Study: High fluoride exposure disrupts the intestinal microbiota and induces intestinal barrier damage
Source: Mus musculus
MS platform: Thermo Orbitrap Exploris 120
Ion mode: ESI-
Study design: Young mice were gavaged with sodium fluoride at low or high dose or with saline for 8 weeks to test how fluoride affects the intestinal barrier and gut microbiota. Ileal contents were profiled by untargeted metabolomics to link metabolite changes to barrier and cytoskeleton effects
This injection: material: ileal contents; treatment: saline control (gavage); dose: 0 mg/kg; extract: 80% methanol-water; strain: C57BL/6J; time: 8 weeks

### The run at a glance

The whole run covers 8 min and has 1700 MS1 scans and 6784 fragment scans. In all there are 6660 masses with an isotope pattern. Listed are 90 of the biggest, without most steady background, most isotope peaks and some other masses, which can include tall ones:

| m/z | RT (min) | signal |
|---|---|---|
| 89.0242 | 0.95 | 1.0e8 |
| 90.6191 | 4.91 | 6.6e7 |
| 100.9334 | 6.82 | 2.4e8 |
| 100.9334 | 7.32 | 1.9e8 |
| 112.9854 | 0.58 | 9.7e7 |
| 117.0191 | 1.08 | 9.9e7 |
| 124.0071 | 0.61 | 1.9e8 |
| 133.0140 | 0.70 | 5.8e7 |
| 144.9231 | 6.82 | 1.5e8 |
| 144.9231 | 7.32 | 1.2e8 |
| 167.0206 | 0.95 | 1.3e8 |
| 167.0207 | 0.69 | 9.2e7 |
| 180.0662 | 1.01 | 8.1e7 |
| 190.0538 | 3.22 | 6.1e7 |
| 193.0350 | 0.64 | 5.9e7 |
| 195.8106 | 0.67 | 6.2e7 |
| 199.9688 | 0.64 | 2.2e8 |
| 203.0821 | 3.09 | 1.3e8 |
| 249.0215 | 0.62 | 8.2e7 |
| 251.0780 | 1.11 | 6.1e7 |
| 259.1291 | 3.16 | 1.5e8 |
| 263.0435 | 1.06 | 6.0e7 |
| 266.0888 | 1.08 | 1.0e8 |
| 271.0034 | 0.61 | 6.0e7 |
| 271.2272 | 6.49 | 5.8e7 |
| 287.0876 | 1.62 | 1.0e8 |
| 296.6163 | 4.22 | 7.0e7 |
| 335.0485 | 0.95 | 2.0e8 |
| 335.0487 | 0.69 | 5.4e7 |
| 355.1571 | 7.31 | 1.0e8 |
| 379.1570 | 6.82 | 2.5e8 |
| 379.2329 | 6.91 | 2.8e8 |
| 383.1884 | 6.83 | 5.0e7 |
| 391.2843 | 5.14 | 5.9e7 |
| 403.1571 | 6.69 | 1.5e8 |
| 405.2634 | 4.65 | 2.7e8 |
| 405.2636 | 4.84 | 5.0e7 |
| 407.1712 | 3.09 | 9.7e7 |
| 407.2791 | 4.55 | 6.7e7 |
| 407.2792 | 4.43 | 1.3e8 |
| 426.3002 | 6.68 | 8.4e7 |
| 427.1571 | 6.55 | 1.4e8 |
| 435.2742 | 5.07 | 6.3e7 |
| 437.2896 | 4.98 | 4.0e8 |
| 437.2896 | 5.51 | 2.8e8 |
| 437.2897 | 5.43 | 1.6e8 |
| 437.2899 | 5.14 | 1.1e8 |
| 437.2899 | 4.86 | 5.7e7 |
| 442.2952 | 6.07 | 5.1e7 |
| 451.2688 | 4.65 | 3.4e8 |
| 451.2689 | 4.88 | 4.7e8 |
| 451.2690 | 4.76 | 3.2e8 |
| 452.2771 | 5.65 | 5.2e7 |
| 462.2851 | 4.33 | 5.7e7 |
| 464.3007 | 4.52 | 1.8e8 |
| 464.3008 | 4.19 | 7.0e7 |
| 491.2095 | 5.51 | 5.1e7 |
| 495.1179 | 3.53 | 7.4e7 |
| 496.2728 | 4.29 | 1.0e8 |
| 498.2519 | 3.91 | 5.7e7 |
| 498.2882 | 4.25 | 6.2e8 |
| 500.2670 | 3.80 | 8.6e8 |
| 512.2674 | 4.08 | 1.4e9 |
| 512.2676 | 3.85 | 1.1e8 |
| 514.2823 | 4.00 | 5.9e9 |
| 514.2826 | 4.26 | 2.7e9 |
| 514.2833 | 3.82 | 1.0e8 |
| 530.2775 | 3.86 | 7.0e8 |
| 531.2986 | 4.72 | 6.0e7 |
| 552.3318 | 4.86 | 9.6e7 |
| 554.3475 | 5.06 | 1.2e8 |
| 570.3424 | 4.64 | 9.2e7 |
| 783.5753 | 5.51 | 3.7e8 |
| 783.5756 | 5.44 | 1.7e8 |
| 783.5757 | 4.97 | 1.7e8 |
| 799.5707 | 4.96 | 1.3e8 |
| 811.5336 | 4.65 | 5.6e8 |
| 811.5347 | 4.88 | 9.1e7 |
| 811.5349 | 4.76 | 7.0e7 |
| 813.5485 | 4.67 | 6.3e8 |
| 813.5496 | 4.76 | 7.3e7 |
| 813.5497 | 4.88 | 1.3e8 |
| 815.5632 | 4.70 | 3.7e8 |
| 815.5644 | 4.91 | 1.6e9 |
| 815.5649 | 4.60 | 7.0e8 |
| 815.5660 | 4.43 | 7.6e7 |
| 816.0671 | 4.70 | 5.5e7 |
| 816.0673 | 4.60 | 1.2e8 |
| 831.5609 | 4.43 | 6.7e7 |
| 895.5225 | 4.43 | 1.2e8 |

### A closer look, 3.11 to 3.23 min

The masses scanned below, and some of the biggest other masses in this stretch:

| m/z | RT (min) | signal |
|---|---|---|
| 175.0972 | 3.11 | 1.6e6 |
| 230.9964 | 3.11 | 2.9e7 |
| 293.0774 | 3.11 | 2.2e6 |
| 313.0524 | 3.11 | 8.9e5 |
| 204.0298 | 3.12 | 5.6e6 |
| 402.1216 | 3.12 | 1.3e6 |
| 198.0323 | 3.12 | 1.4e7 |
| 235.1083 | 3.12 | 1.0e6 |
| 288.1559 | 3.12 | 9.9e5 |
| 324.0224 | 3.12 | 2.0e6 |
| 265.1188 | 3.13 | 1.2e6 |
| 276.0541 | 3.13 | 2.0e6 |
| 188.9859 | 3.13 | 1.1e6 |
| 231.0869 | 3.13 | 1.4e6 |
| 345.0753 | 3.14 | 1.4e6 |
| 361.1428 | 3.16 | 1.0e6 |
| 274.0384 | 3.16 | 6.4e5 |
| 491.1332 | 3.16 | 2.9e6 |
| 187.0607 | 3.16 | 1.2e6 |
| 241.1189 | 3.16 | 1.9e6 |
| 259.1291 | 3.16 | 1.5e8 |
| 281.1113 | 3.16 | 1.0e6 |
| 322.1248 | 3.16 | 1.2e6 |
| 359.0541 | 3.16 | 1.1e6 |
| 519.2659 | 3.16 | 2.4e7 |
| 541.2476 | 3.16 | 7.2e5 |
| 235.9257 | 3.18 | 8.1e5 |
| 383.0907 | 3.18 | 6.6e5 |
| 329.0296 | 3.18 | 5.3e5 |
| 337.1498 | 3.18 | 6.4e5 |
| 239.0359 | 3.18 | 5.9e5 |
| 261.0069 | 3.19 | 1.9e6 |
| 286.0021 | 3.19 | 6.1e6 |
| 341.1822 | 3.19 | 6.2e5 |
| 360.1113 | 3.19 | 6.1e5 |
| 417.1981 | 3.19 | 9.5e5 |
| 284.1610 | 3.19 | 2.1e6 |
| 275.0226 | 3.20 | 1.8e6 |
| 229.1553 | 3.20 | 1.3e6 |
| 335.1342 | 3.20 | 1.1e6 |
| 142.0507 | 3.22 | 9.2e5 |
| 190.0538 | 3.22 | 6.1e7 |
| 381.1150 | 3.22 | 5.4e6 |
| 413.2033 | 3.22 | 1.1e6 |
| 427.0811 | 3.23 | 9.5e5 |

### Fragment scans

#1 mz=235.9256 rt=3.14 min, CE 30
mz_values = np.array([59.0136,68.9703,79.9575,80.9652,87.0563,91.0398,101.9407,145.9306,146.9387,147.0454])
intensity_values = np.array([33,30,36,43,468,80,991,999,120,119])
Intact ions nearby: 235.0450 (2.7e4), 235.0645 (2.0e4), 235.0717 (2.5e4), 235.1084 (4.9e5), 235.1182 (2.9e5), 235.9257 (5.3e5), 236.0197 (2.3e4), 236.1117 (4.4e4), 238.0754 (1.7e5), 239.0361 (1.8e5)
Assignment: Reads as inorganic or metal-containing ion. Confidence 0.80.

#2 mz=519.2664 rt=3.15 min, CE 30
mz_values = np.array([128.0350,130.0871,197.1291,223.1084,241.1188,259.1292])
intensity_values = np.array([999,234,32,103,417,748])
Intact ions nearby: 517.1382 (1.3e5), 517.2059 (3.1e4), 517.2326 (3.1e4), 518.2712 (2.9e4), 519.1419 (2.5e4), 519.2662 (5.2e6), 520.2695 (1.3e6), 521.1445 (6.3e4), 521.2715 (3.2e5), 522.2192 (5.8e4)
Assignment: Composition C22H39N4O10-; not identified further. Confidence 0.99.

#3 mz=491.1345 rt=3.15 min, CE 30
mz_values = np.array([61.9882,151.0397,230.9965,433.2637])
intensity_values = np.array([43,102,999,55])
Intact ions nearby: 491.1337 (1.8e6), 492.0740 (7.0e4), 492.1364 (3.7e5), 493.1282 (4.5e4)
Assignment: No confident formula. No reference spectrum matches.

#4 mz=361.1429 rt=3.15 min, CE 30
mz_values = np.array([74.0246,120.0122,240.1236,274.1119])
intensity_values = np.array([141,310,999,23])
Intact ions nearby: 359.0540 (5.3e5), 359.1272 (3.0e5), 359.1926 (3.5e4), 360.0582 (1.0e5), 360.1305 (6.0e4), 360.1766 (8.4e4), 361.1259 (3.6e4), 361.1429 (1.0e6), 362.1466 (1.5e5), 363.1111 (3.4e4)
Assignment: Fragment formulas: 240.1236 C12H18NO4-, 120.0122 C3H6NO2S-, 74.0246 C2H4NO2-. Best ion formula, uncertain: C15H25N2O6S-. Confidence 0.52.

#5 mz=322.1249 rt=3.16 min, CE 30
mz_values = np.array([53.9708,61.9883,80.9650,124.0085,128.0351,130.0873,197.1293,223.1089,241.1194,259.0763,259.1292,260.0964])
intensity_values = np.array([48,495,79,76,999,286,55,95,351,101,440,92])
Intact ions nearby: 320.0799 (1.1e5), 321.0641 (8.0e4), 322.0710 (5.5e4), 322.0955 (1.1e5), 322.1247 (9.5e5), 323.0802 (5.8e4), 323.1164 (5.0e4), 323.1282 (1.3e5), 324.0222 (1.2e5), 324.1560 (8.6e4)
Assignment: No confident formula. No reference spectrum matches.

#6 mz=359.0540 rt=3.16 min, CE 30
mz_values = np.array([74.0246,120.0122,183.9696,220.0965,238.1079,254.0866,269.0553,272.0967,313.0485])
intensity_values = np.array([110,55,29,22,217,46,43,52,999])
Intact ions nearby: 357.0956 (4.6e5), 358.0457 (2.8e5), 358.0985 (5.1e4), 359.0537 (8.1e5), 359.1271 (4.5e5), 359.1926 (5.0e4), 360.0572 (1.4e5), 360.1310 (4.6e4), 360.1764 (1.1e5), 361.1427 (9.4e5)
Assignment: Precursor loses CH2O2 to 313.0485. No confident formula. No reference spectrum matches.

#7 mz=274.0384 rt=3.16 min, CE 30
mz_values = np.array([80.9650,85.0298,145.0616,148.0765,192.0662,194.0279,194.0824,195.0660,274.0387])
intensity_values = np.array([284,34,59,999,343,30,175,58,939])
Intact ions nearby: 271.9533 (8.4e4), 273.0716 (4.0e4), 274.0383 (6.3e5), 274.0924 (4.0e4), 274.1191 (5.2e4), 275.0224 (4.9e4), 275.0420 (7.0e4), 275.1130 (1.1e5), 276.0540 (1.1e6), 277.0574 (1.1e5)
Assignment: Assigned product ions: 195.0660 C10H11O4-, 194.0824 C10H12NO3-, 192.0662 C10H10NO3-, 148.0765 C9H10NO-, 80.9650 HO3S-. Composition C10H12NO6S-; not identified further. Confidence 1.00.

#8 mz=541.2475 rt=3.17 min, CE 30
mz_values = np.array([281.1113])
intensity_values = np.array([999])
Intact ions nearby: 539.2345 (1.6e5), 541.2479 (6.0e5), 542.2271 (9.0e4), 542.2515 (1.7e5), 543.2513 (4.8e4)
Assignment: Composition C22H38N4NaO10-; not identified further. Another ion of the same compound would help confirm this. Confidence 0.97.

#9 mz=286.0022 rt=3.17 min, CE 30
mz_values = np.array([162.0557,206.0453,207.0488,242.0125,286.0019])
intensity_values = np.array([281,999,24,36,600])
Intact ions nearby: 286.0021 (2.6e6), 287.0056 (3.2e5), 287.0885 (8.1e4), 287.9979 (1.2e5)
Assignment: C10H8NO7S-; most likely C10H9NO7S as [M-H]-. No structure assigned. Confidence 1.00.

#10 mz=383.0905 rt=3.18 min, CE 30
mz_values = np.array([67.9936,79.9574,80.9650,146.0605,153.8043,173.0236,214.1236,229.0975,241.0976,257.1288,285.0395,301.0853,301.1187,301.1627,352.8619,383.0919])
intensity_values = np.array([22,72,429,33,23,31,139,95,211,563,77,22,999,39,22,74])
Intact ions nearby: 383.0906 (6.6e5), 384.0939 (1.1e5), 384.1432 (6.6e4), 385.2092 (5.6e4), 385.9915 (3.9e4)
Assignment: Tentative formulas, best first: C16H19N2O7S-, score 0.43. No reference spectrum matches.

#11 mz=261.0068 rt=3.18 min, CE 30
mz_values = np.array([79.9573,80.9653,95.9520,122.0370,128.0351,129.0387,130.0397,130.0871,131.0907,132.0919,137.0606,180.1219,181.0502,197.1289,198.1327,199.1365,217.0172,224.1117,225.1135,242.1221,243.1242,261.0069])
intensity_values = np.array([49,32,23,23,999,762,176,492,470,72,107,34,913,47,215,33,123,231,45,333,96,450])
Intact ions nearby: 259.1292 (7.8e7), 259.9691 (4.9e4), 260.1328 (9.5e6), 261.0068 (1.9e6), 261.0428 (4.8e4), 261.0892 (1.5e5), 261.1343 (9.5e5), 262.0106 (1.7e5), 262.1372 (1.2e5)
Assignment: Precursor loses CO2 to 217.0172, SO3 to 181.0502. Composition C9H9O7S-; not identified further. Some main peaks are unassigned, so the spectrum may be mixed.

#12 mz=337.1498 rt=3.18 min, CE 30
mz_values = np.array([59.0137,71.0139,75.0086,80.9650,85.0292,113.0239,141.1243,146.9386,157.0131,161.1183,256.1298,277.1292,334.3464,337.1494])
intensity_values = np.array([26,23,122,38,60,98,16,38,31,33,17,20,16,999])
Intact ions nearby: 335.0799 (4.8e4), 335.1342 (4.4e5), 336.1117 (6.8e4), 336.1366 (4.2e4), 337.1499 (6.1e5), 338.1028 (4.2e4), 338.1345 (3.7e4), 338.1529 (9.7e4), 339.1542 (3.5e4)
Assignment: Fragment formulas: 113.0239 C5H5O3-, 85.0292 C4H5O2-, 75.0086 C2H3O3-. Composition C14H25O9-; not identified further. Confidence 1.00.

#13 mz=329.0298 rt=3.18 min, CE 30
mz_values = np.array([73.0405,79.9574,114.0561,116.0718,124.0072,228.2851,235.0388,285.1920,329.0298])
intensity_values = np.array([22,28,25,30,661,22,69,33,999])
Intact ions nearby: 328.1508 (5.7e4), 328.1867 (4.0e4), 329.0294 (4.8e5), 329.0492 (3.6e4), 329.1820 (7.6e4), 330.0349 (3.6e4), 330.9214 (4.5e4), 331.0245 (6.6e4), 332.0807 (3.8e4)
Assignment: C9H17N2O5S3-; most likely C9H18N2O5S3 as [M-H]-. No structure assigned. Confidence 0.83. Class: Carboxylic acids and derivatives.
Chance of each structure for C9H18N2O5S3 [M-H]-: CSCSCC(NC(C)=O)C(=O)NCCS(=O)(=O)O, p=0.48; other, p=0.52

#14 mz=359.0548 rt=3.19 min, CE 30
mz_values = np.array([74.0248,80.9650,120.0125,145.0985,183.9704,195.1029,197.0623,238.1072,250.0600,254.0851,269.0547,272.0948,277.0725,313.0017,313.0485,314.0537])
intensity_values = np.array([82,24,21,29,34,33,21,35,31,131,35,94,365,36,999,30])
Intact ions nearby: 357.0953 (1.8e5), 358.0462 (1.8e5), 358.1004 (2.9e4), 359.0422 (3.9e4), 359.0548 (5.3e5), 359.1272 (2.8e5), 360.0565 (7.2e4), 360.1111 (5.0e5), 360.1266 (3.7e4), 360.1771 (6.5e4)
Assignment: Precursor loses CH2O2 to 313.0485. No confident formula. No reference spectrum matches.

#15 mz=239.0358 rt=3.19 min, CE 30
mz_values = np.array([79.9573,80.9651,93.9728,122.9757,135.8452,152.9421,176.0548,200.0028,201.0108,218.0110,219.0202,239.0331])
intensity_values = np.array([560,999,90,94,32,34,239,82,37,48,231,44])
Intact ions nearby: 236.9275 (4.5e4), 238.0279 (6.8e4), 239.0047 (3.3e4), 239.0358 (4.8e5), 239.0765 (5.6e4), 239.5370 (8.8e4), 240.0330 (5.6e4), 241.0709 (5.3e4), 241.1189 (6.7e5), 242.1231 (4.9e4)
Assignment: Reads as inorganic or metal-containing ion. Confidence 0.65.

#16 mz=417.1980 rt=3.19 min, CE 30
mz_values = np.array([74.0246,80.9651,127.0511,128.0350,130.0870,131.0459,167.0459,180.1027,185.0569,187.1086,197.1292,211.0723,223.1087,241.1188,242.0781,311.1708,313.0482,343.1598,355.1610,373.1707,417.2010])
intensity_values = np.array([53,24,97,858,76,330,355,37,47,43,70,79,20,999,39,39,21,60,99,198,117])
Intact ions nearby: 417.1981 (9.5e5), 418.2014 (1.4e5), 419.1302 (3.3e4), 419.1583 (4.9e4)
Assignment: Best ion formula, uncertain: C17H29N4O8-. Another ion of the same compound would help confirm this. Confidence 0.61.

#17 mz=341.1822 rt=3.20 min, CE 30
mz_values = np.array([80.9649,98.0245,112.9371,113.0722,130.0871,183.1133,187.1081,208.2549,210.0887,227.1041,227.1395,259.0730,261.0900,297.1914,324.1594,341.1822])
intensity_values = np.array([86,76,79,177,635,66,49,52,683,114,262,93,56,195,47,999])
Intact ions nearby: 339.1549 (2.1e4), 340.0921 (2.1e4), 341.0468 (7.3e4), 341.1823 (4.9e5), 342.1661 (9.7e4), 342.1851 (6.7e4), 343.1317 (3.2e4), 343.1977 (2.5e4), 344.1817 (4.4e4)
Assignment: Precursor loses CO2 to 297.1914. Best ion formula, uncertain: C15H25N4O5-. Confidence 0.68.

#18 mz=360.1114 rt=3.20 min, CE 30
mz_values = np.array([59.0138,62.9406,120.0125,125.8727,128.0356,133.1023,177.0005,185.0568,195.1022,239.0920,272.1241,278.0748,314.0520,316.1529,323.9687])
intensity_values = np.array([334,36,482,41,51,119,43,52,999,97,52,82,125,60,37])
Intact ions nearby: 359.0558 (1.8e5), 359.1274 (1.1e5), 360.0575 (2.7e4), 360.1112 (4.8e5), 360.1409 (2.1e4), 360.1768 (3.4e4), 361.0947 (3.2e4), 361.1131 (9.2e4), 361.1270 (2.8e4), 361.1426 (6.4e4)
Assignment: Tentative formulas, best first: C15H22NO7S-, score 0.50. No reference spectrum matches.

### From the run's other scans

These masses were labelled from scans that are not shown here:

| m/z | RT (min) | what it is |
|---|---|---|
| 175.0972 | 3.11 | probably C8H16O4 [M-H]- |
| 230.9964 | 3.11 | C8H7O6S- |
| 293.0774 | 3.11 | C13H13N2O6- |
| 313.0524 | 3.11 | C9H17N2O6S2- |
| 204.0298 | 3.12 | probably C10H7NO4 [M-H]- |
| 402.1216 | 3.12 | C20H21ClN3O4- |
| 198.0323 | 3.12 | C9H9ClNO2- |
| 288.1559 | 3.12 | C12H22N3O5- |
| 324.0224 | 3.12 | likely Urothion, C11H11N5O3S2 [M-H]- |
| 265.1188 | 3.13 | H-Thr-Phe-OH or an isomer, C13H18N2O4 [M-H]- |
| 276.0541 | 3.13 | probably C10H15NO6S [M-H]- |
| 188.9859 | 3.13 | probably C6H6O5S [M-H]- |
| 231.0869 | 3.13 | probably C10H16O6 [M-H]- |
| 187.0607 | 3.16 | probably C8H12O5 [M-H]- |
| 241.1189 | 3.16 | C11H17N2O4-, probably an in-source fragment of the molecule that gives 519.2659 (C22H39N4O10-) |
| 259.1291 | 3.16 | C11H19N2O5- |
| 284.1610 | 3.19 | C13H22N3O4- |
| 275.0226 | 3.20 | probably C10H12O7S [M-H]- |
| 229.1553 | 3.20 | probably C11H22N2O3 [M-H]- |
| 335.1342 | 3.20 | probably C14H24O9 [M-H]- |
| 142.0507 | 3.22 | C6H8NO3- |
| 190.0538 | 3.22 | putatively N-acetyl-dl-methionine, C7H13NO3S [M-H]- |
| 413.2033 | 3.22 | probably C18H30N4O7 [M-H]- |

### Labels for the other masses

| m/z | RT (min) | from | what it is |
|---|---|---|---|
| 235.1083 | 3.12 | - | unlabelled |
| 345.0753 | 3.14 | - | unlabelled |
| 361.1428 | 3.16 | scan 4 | tentatively C15H25N2O6S- |
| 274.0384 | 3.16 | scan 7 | C10H12NO6S- |
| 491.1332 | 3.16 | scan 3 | unlabelled |
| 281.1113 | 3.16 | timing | probably an in-source fragment of the molecule that gives 541.2476 (C22H38N4NaO10-) |
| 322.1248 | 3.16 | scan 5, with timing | probably [M+NO3]- of the molecule that gives 259.1291 (C11H20N2O5) |
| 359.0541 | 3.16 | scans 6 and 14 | unlabelled |
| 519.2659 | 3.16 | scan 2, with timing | probably [2M-H]- of the molecule that gives 259.1291 (C11H20N2O5) |
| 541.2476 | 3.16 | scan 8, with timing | probably [2M+Na-2H]- of the molecule that gives 259.1291 (C11H20N2O5) |
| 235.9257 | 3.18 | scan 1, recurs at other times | probably an inorganic or metal-containing ion (perhaps background, or a peak's tail) |
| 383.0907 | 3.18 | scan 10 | unlabelled |
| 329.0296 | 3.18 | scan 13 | probably C9H18N2O5S3 [M-H]- |
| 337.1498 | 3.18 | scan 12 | C14H25O9- |
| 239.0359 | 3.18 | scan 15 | probably an inorganic or metal-containing ion |
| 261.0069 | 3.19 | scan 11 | probably C9H9O7S- (the spectrum may be mixed) |
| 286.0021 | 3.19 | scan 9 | probably C10H9NO7S [M-H]- |
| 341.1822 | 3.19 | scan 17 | tentatively C15H25N4O5- |
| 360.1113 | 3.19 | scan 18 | unlabelled |
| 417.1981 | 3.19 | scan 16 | tentatively C17H29N4O8- |
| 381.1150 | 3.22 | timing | probably [2M-H]- of the molecule that gives 190.0538 (putatively N-acetyl-dl-methionine) |
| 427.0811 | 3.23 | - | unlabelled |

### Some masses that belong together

- At 3.16 min, 4 masses probably come from one molecule, C11H20N2O5: 259.1291 [M-H]-, 322.1248 [M+NO3]-, 519.2659 [2M-H]- and 541.2476 [2M+Na-2H]-.
- At 3.22 min, 2 masses probably come from one molecule, putatively N-acetyl-dl-methionine (C7H13NO3S): 190.0538 [M-H]- and 381.1150 [2M-H]-.